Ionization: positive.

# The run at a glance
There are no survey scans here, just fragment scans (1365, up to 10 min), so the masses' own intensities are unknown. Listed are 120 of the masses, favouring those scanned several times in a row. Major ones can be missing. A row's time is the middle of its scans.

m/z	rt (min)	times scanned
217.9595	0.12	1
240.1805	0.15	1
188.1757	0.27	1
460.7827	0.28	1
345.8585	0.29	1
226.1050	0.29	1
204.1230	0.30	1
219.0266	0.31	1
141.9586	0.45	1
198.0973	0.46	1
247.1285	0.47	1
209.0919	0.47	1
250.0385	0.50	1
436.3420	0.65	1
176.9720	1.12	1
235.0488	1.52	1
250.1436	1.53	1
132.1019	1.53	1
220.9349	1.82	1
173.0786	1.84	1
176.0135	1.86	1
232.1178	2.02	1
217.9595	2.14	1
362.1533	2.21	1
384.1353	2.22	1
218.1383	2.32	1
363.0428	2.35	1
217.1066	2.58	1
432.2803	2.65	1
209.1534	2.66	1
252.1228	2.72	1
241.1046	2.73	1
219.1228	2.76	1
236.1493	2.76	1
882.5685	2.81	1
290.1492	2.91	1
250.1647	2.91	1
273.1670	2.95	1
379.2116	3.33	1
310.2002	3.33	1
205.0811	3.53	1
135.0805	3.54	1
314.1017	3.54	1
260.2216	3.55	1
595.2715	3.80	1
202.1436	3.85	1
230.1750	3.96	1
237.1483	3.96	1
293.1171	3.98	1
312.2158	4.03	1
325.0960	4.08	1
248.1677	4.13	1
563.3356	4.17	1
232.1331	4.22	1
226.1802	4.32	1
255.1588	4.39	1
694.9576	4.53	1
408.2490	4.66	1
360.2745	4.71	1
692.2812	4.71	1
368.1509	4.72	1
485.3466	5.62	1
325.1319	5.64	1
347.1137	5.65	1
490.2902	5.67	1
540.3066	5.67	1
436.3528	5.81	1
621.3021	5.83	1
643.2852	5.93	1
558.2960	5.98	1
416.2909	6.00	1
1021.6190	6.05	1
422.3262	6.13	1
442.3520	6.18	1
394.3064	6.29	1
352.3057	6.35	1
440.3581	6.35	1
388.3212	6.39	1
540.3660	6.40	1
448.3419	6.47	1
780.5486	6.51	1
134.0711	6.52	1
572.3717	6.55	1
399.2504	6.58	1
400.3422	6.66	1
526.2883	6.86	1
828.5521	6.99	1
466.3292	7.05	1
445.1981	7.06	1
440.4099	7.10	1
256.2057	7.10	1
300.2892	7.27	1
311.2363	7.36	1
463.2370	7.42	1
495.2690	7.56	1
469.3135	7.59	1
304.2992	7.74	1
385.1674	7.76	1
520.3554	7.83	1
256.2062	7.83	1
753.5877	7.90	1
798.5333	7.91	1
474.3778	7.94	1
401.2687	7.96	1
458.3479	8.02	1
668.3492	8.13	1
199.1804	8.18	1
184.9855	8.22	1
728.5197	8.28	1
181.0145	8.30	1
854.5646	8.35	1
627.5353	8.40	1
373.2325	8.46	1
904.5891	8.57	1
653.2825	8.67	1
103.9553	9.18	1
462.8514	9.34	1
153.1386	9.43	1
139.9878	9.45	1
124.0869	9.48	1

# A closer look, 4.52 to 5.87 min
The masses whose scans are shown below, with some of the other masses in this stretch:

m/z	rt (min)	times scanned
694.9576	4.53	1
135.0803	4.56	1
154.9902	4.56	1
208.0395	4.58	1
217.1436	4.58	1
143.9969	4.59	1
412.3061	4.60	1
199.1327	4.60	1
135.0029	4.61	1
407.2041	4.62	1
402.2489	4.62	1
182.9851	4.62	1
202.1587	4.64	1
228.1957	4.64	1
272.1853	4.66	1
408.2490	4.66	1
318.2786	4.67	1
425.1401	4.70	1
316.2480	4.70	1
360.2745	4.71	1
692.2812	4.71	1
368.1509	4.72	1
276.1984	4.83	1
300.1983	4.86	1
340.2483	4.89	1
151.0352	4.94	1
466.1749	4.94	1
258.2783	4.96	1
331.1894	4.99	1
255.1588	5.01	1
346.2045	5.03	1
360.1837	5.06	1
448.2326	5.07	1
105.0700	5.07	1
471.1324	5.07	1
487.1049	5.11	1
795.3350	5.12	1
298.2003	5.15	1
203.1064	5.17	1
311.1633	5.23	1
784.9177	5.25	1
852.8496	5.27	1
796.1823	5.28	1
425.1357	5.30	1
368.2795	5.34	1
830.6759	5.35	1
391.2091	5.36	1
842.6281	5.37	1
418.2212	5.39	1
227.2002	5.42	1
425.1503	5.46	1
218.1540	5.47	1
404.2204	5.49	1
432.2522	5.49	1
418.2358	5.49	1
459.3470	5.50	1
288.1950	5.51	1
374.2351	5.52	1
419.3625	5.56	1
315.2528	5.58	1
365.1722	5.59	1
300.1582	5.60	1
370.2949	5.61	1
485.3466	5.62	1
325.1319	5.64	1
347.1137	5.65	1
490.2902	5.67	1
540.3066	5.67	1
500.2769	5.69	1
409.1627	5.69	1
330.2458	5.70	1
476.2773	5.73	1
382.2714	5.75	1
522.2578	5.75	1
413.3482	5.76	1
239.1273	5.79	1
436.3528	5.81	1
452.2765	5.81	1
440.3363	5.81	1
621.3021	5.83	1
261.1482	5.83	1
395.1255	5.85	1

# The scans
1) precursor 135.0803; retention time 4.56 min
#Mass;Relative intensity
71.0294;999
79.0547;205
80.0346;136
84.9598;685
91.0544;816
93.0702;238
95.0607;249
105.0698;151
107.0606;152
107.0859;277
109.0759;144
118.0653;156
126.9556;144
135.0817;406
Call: The ion is C9H11O+. May be an in-source fragment.

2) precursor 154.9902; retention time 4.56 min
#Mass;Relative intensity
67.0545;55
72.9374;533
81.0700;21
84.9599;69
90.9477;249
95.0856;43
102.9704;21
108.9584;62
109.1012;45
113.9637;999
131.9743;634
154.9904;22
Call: Likely inorganic or metal-containing ion. Confidence 0.80.

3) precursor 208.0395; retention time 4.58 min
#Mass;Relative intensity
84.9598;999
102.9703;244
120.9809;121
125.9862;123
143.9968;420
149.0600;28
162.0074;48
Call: Likely calcium adduct ion: CaC7H10N3O2+. Confidence 0.80.

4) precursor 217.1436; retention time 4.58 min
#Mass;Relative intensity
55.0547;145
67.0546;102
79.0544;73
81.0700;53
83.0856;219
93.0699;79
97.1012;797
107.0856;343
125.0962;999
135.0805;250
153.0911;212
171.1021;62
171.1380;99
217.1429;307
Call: [M+H]+ of C11H20O4; best candidate, uncertain: azelaic acid monoethyl ester, CCOC(=O)CCCCCCCC(=O)O. Confidence 0.54.
Possible structures for C11H20O4 [M+H]+ (probability): azelaic acid monoethyl ester, CCOC(=O)CCCCCCCC(=O)O 54% | Undecanedioic acid, O=C(O)CCCCCCCCCC(=O)O 3% | none of these 43%
Fragment ions: 55.0547 = C4H7+ (C7H14O4 lost) | 67.0546 = C5H7+ (C6H14O4 lost) | 79.0544 = C6H7+ | 81.0700 = C6H9+ (C5H12O4 lost) | 83.0856 = C6H11+ (C5H10O4 lost) | 93.0699 = C7H9+ | 97.1012 = C7H13+ (C4H8O4 lost) | 107.0856 = C8H11+ | 125.0962 = C8H13O+ (C3H8O3 lost) | 135.0805 = C9H11O+ | 153.0911 = C9H13O2+ | 171.1021 = C9H15O3+ (C2H6O lost) | 171.1380 = C10H19O2+ (CH2O2 lost) | 217.1429 = C11H21O4+ (precursor)

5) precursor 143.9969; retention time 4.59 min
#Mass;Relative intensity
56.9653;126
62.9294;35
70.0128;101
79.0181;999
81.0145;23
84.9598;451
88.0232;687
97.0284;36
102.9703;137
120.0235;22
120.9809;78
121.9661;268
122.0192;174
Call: Likely inorganic or metal-containing ion. A better scan would help confirm this. Confidence 0.78.

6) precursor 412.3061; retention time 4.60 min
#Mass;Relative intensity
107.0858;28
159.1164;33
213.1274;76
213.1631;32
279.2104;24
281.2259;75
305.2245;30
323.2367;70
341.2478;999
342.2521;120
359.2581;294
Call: [M+NH4]+ of C23H38O5; best candidate, uncertain: Norcholic acid, CC(CC(=O)O)C1CCC2C3C(O)CC4CC(O)CCC4(C)C3CC(O)C12C. Confidence 0.63. Likely class: Steroids and steroid derivatives.
Possible structures for C23H38O5 [M+NH4]+ (probability): Norcholic acid, CC(CC(=O)O)C1CCC2C3C(O)CC4CC(O)CCC4(C)C3CC(O)C12C 63% | Noravicholic acid, CC(CC(=O)O)C1C(O)CC2C3C(O)CC4CC(O)CCC4(C)C3CCC21C 8% | CC(CCC(=O)O)C1CCC2C1C(O)CC1C2C(O)CC2CC(O)CCC21C 5% | CC12CCC(O)CC1CC(O)C1C2CC(O)C2(C)C(CCCC(=O)O)CCC12 3% | CC(CCC(=O)O)C1CCC2C3C(O)CC4CC(O)CCC4C3CC(O)C12C 3% | none of these 18%
Fragment ions: 213.1274 = C15H17O+ | 281.2259 = C21H29+ | 323.2367 = C23H31O+ | 341.2478 = C23H33O2+ | 359.2581 = C23H35O3+ (2 H2O + NH3 lost)

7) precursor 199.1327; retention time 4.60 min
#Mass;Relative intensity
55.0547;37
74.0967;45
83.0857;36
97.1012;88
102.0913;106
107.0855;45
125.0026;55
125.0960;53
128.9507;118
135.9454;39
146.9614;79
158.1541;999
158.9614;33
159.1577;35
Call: The ion is C11H19O3+. A better scan would help confirm this. Some main peaks are unassigned, so the spectrum may be mixed.

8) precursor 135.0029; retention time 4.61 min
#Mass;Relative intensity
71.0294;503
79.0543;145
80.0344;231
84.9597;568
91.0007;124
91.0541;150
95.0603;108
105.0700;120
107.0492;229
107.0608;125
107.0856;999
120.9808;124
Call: No confident match or formula.

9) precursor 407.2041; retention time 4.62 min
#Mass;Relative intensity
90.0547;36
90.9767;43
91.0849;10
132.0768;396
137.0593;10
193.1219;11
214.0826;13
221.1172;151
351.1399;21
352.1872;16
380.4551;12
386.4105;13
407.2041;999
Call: Fragments with one fitting formula: 90.0547 C3H8NO2+.

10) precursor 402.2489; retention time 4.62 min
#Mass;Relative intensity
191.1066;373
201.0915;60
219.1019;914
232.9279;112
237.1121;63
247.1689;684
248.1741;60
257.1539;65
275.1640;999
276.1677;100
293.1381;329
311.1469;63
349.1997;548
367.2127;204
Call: Mass differences fit H2O + NH3 to 367.2127. Formula candidates: C20H36NO7+, score 0.59. Under C20H36NO7+: peaks explained: 367.2127 C20H31O6+, 349.1997 C20H29O5+, 275.1640 C17H23O3+, 257.1539 C17H21O2+, 219.1019 C13H15O3+, 201.0915 C13H13O2+, 191.1066 C12H15O2+.

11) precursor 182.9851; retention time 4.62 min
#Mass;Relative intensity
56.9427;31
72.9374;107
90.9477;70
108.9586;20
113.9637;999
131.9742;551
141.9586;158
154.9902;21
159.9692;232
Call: Likely inorganic or metal-containing ion. Confidence 0.80.

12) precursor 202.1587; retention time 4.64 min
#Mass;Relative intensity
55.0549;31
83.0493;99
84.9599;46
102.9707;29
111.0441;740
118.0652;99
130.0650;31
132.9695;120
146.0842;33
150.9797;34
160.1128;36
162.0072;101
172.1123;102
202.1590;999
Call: Ion formula probably C14H20N+. A better scan would help confirm this.

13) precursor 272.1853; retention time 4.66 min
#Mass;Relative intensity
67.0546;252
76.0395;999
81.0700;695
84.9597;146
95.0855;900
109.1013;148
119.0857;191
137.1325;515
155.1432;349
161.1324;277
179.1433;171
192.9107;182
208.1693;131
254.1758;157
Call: Tentatively the lipid FA 12:1;O amide of glycine (C14H25NO4, [M+H]+). Confidence 0.64.
Fragment ions: 67.0546 = C5H7+ | 76.0395 = C2H6NO2+ (C12H20O2 lost) | 81.0700 = C6H9+ (C8H17NO4 lost) | 95.0855 = C7H11+ (C7H15NO4 lost) | 109.1013 = C8H13+ (C6H13NO4 lost) | 119.0857 = C9H11+ | 137.1325 = C10H17+ (C4H9NO4 lost) | 155.1432 = C10H19O+ (C4H7NO3 lost) | 161.1324 = C12H17+ | 179.1433 = C12H19O+ (C2H7NO3 lost) | 208.1693 = C13H22NO+ (CH2O2 + H2O lost) | 254.1758 = C14H24NO3+ (H2O lost)

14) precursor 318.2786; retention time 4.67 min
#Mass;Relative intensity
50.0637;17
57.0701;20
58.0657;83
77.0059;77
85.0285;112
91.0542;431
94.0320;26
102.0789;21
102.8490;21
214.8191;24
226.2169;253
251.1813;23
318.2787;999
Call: C21H36NO+; most likely C21H36NO as [M]+. No structure assigned. Confidence 0.90. Likely class: Benzene and substituted derivatives.
Possible structures for C21H36NO [M]+ (probability): CC(=O)CCCCCCCCCC[N+](C)(C)Cc1ccccc1 (in silico) 23% | none of these 77%
Fragment ions: 57.0701 = C4H9+ | 58.0657 = C3H8N+ | 91.0542 = C7H7+ | 226.2169 = C14H28NO+ (C7H8 lost) | 318.2787 = C21H36NO+ (precursor)

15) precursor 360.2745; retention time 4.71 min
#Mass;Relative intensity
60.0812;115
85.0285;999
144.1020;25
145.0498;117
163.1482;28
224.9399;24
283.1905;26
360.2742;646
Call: CAR 12:0;O, C19H37NO5, [M+H]+; acylcarnitine by its class-specific fragments.
Fragment ions: 60.0812 = C3H10N+ | 85.0285 = C4H5O2+ | 145.0498 = C6H9O4+ | 360.2742 = C19H38NO5+ (precursor)

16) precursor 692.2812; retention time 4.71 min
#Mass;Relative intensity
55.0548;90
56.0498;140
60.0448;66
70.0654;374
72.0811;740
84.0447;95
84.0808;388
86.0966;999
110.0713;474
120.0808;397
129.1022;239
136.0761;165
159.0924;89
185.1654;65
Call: Fragments with one fitting formula: 136.0761 C8H10NO+, 129.1022 C6H13N2O+, 120.0808 C8H10N+, 110.0713 C5H8N3+, 86.0966 C5H12N+, 84.0808 C5H10N+, 84.0447 C4H6NO+, 72.0811 C4H10N+, 70.0654 C4H8N+, 60.0448 C2H6NO+, 56.0498 C3H6N+, 55.0548 C4H7+. Formula candidates: C36H42N3O11+, score 0.14.

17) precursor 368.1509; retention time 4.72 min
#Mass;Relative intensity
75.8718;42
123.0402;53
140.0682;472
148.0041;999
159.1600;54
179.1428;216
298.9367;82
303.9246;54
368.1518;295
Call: Ion formula probably C16H27NNaO5S+. This ion alone may not settle the call. Confidence 0.71.
Fragment ions: 140.0682 = C5H11NNaO2+ | 148.0041 = C2H7NNaO3S+ | 179.1428 = C12H19O+ (C4H8NNaO4S lost) | 368.1518 = C16H27NNaO5S+ (precursor)

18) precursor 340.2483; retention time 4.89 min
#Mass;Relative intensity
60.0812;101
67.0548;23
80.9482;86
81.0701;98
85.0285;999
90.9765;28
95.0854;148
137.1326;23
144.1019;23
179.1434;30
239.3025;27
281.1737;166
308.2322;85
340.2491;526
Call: CAR 12:2, C19H33NO4, [M+H]+; acylcarnitine by its class-specific fragments.
Fragment ions: 60.0812 = C3H10N+ | 81.0701 = C6H9+ | 85.0285 = C4H5O2+ | 95.0854 = C7H11+ | 281.1737 = C16H25O4+ (C3H9N lost) | 340.2491 = C19H34NO4+ (precursor)

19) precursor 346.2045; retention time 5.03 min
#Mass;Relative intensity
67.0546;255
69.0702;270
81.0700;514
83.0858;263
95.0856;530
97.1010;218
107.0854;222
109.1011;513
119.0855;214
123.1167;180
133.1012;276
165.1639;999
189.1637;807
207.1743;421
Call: The ion is C17H32NO4S+. Confidence 0.97.
Fragment ions: 67.0546 = C5H7+ | 69.0702 = C5H9+ | 81.0700 = C6H9+ | 83.0858 = C6H11+ | 95.0856 = C7H11+ | 97.1010 = C7H13+ | 107.0854 = C8H11+ | 109.1011 = C8H13+ | 119.0855 = C9H11+ | 123.1167 = C9H15+ | 133.1012 = C10H13+ | 165.1639 = C12H21+ (C5H11NO4S lost) | 189.1637 = C14H21+ | 207.1743 = C14H23O+ (C3H9NO3S lost)

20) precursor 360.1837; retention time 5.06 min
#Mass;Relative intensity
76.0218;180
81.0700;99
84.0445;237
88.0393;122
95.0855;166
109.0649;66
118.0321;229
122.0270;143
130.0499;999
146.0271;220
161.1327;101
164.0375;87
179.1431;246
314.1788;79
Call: C17H30NO5S+; most likely C17H29NO5S as [M+H]+. No structure assigned. Confidence 0.83.
Possible structures for C17H29NO5S [M+H]+ (probability): CCCCCCCC=CC(CC(=O)O)SCC(NC(C)=O)C(=O)O (in silico) 10% | CCCCCCCCC1OC(=O)CC1SCC(NC(C)=O)C(=O)O (in silico) 3% | none of these 87%
Fragment ions: 76.0218 = C2H6NS+ | 81.0700 = C6H9+ | 84.0445 = C4H6NO+ | 88.0393 = C3H6NO2+ | 95.0855 = C7H11+ | 109.0649 = C7H9O+ | 118.0321 = C4H8NOS+ | 122.0270 = C3H8NO2S+ | 130.0499 = C5H8NO3+ | 146.0271 = C5H8NO2S+ | 161.1327 = C12H17+ (C5H13NO5S lost) | 164.0375 = C5H10NO3S+ (C12H20O2 lost) | 179.1431 = C12H19O+ (C5H11NO4S lost) | 314.1788 = C16H28NO3S+ (CH2O2 lost)

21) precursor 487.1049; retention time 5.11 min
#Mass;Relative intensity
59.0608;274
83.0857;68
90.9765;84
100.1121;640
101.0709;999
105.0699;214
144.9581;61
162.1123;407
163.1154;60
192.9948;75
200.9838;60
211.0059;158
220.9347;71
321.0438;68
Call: Formula candidates: C16H27N2O11S2+, score 0.57. Top candidate: [M+H]+ of C16H26N2O11S2. Under C16H27N2O11S2+: fragments: 321.0438 C15H13O6S+, 211.0059 C9H7O4S+, 192.9948 C9H5O3S+, 162.1123 C7H16NO3+, 144.9581 C4HO4S+, 105.0699 C8H9+, 101.0709 C4H9N2O+, 100.1121 C6H14N+, 83.0857 C6H11+, 59.0608 C2H7N2+.

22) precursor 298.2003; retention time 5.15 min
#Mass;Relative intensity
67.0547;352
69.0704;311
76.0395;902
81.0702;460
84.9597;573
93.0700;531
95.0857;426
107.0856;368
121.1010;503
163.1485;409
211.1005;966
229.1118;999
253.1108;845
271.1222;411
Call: Fragments with one fitting formula: 163.1485 C12H19+, 121.1010 C9H13+, 107.0856 C8H11+, 95.0857 C7H11+, 93.0700 C7H9+, 81.0702 C6H9+, 76.0395 C2H6NO2+, 69.0704 C5H9+, 67.0547 C5H7+.

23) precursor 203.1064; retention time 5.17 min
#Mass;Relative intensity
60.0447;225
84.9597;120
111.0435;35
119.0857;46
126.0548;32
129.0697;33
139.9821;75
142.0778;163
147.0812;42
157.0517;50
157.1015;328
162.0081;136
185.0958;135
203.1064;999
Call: The ion is C13H15O2+. Confidence 0.99.
Possible structures for C13H14O2 [M+H]+ (probability): Incrustoporin, CCC1C=C(c2ccc(C)cc2)C(=O)O1 5% | CC1=C(C)C(c2ccc(C)cc2)OC1=O (in silico) 5% | none of these 90%
Fragment ions: 111.0435 = C6H7O2+ (C7H8 lost) | 119.0857 = C9H11+ (C4H4O2 lost) | 129.0697 = C10H9+ (C3H6O2 lost) | 142.0778 = C11H10+• | 147.0812 = C10H11O+ (C3H4O lost) | 157.1015 = C12H13+ (CH2O2 lost) | 185.0958 = C13H13O+ (H2O lost) | 203.1064 = C13H15O2+ (precursor)

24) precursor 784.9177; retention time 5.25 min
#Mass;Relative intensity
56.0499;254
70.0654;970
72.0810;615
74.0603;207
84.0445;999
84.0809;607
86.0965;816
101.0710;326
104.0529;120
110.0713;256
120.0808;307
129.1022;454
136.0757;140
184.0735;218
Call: Fragments with one fitting formula: 136.0757 C8H10NO+, 129.1022 C6H13N2O+, 120.0808 C8H10N+, 110.0713 C5H8N3+, 101.0710 C4H9N2O+, 86.0965 C5H12N+, 84.0809 C5H10N+, 84.0445 C4H6NO+, 74.0603 C3H8NO+, 72.0810 C4H10N+, 70.0654 C4H8N+, 56.0499 C3H6N+.

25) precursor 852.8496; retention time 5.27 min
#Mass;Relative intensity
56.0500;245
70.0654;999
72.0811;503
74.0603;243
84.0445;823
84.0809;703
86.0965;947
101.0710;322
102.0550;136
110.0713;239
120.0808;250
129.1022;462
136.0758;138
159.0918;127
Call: Fragments with one fitting formula: 159.0918 C10H11N2+, 136.0758 C8H10NO+, 129.1022 C6H13N2O+, 120.0808 C8H10N+, 110.0713 C5H8N3+, 102.0550 C4H8NO2+, 101.0710 C4H9N2O+, 86.0965 C5H12N+, 84.0809 C5H10N+, 84.0445 C4H6NO+, 74.0603 C3H8NO+, 72.0811 C4H10N+, 70.0654 C4H8N+, 56.0500 C3H6N+.

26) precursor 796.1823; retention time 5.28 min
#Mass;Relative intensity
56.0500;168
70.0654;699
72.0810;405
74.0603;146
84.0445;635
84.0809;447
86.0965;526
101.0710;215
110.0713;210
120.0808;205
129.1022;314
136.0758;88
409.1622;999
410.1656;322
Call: Fragments with one fitting formula: 136.0758 C8H10NO+, 129.1022 C6H13N2O+, 120.0808 C8H10N+, 110.0713 C5H8N3+, 101.0710 C4H9N2O+, 86.0965 C5H12N+, 84.0809 C5H10N+, 84.0445 C4H6NO+, 74.0603 C3H8NO+, 72.0810 C4H10N+, 70.0654 C4H8N+, 56.0500 C3H6N+.

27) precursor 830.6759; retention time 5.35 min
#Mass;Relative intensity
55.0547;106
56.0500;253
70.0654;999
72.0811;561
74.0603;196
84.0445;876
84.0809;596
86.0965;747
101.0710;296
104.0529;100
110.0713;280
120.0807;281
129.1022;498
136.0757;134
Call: Fragments with one fitting formula: 136.0757 C8H10NO+, 129.1022 C6H13N2O+, 120.0807 C8H10N+, 110.0713 C5H8N3+, 101.0710 C4H9N2O+, 86.0965 C5H12N+, 84.0809 C5H10N+, 84.0445 C4H6NO+, 74.0603 C3H8NO+, 72.0811 C4H10N+, 70.0654 C4H8N+, 56.0500 C3H6N+, 55.0547 C4H7+.

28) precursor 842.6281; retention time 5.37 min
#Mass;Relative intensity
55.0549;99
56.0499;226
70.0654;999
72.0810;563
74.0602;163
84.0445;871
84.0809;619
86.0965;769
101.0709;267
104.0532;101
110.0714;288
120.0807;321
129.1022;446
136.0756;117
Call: Fragments with one fitting formula: 136.0756 C8H10NO+, 129.1022 C6H13N2O+, 120.0807 C8H10N+, 110.0714 C5H8N3+, 101.0709 C4H9N2O+, 86.0965 C5H12N+, 84.0809 C5H10N+, 84.0445 C4H6NO+, 74.0602 C3H8NO+, 72.0810 C4H10N+, 70.0654 C4H8N+, 56.0499 C3H6N+.

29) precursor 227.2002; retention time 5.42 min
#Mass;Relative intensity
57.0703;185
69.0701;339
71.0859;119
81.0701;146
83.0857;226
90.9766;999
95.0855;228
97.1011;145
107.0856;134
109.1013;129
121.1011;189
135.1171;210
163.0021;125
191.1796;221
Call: C14H27O2+; most likely C14H26O2 as [M+H]+. No structure assigned. Confidence 0.92. Likely class: Fatty Acyls.
Fragment ions: 57.0703 = C4H9+ (C10H18O2 lost) | 69.0701 = C5H9+ (C9H18O2 lost) | 71.0859 = C5H11+ (C9H16O2 lost) | 81.0701 = C6H9+ (C8H18O2 lost) | 83.0857 = C6H11+ (C8H16O2 lost) | 95.0855 = C7H11+ (C7H16O2 lost) | 97.1011 = C7H13+ (C7H14O2 lost) | 107.0856 = C8H11+ | 109.1013 = C8H13+ (C6H14O2 lost) | 121.1011 = C9H13+ | 191.1796 = C14H23+ (2 H2O lost)

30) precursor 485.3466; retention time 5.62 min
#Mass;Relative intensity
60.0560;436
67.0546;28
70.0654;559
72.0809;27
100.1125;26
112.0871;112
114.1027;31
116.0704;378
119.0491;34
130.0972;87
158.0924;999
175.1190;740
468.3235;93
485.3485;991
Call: C28H45N4O3+; most likely C28H44N4O3 as [M+H]+. No structure assigned. Confidence 0.98. Likely class: Carboxylic acids and derivatives.
Fragment ions: 70.0654 = C4H8N+ | 112.0871 = C5H10N3+ | 116.0704 = C5H10NO2+ | 130.0972 = C5H12N3O+ | 158.0924 = C6H12N3O2+ | 175.1190 = C6H15N4O2+ | 468.3235 = C28H42N3O3+ (NH3 lost) | 485.3485 = C28H45N4O3+ (precursor)

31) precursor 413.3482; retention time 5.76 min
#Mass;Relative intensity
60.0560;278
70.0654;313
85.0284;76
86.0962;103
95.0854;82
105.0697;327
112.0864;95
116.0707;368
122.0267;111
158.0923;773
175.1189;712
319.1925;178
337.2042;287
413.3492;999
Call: [M+H]+ of C22H44N4O3; a weak lead is C16:0 N-Acyl Arginine, CCCCCCCCCCCCCCCC(=O)NC(CCCN=C(N)N)C(=O)O or something close to it. Confidence 0.69. Likely class: Carboxylic acids and derivatives. A better scan would help confirm this.
Fragment ions: 70.0654 = C4H8N+ | 85.0284 = C4H5O2+ | 86.0962 = C5H12N+ | 95.0854 = C7H11+ | 105.0697 = C8H9+ | 112.0864 = C5H10N3+ | 116.0707 = C5H10NO2+ | 158.0923 = C6H12N3O2+ | 175.1189 = C6H15N4O2+ | 413.3492 = C22H45N4O3+ (precursor)

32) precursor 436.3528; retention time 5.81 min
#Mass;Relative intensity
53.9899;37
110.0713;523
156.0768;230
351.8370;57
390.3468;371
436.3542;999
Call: C25H46N3O3+; most likely C25H45N3O3 as [M+H]+. No structure assigned. Confidence 0.81. Likely class: Carboxylic acids and derivatives.
Fragment ions: 110.0713 = C5H8N3+ | 156.0768 = C6H10N3O2+ | 390.3468 = C24H44N3O+ (CH2O2 lost) | 436.3542 = C25H46N3O3+ (precursor)

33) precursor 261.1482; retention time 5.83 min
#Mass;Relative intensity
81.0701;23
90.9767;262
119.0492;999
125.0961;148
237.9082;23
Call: The ion is C16H21O3+. Confidence 0.98.
Fragment ions: 119.0492 = C8H7O+ (C8H14O2 lost) | 125.0961 = C8H13O+ (C8H8O2 lost)

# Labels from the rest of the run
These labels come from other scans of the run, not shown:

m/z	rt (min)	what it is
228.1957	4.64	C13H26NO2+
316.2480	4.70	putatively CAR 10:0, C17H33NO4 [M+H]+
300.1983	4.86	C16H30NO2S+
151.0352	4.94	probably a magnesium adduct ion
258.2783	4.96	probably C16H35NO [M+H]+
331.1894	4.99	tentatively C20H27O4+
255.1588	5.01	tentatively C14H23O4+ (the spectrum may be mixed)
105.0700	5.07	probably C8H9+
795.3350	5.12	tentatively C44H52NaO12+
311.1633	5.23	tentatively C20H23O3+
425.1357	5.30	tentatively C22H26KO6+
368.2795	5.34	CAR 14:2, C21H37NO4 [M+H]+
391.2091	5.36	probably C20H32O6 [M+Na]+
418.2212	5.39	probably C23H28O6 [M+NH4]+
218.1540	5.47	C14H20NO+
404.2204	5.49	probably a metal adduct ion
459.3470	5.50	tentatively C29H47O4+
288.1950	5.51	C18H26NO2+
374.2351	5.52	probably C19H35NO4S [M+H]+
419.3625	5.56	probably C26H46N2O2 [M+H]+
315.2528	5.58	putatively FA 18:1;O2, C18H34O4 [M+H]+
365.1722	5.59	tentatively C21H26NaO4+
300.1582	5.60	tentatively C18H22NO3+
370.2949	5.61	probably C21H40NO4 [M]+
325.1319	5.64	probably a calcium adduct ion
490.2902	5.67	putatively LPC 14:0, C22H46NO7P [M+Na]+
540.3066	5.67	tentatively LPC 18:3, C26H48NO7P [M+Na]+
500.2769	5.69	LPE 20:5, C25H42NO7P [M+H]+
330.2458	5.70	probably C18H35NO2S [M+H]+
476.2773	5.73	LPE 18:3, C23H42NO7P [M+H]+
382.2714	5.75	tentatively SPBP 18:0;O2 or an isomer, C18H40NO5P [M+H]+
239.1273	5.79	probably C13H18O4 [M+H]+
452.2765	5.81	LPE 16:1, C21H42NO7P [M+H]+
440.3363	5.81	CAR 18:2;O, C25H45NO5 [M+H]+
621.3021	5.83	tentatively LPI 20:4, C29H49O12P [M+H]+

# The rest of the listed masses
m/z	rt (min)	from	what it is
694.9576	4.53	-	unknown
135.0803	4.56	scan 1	probably C9H11O+
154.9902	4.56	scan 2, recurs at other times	probably an inorganic or metal-containing ion (perhaps background, or a peak's tail)
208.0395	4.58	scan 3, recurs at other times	probably a calcium adduct ion (perhaps background, or a peak's tail)
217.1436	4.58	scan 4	tentatively azelaic acid monoethyl ester, C11H20O4 [M+H]+
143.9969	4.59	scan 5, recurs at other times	probably an inorganic or metal-containing ion (perhaps background, or a peak's tail)
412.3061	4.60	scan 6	tentatively Norcholic acid, C23H38O5 [M+NH4]+
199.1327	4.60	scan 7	probably C11H19O3+ (the spectrum may be mixed)
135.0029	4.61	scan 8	unknown
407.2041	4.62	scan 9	unknown
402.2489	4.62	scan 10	unknown
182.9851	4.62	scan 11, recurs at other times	probably an inorganic or metal-containing ion (perhaps background, or a peak's tail)
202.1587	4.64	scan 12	tentatively C14H20N+
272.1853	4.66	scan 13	tentatively FA 12:1;O amide of glycine, C14H25NO4 [M+H]+
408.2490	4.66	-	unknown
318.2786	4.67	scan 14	probably C21H36NO [M]+
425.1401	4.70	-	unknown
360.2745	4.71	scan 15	CAR 12:0;O, C19H37NO5 [M+H]+
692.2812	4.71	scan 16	unknown
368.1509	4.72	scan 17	tentatively C16H27NNaO5S+
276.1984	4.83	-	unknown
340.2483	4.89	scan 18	CAR 12:2, C19H33NO4 [M+H]+
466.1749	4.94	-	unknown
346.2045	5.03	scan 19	C17H32NO4S+
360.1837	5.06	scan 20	probably C17H29NO5S [M+H]+
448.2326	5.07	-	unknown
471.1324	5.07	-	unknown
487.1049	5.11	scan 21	unknown
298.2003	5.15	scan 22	unknown
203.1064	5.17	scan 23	C13H15O2+
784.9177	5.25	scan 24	unknown
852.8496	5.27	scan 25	unknown
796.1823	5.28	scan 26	unknown
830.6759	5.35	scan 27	unknown
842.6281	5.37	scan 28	unknown
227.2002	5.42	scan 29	probably C14H26O2 [M+H]+
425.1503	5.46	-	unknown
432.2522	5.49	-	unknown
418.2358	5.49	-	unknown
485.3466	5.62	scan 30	probably C28H44N4O3 [M+H]+
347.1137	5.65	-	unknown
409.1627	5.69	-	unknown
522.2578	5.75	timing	probably [M+Na]+ of the molecule that gives 500.2769 (LPE 20:5)
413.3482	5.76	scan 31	tentatively C16:0 N-Acyl Arginine or an isomer, C22H44N4O3 [M+H]+
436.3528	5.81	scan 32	probably C25H45N3O3 [M+H]+
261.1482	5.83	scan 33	C16H21O3+
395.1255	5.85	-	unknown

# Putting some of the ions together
- At 5.69 min, 2 masses probably come from one molecule, LPE 20:5 (C25H42NO7P): 500.2769 [M+H]+ and 522.2578 [M+Na]+.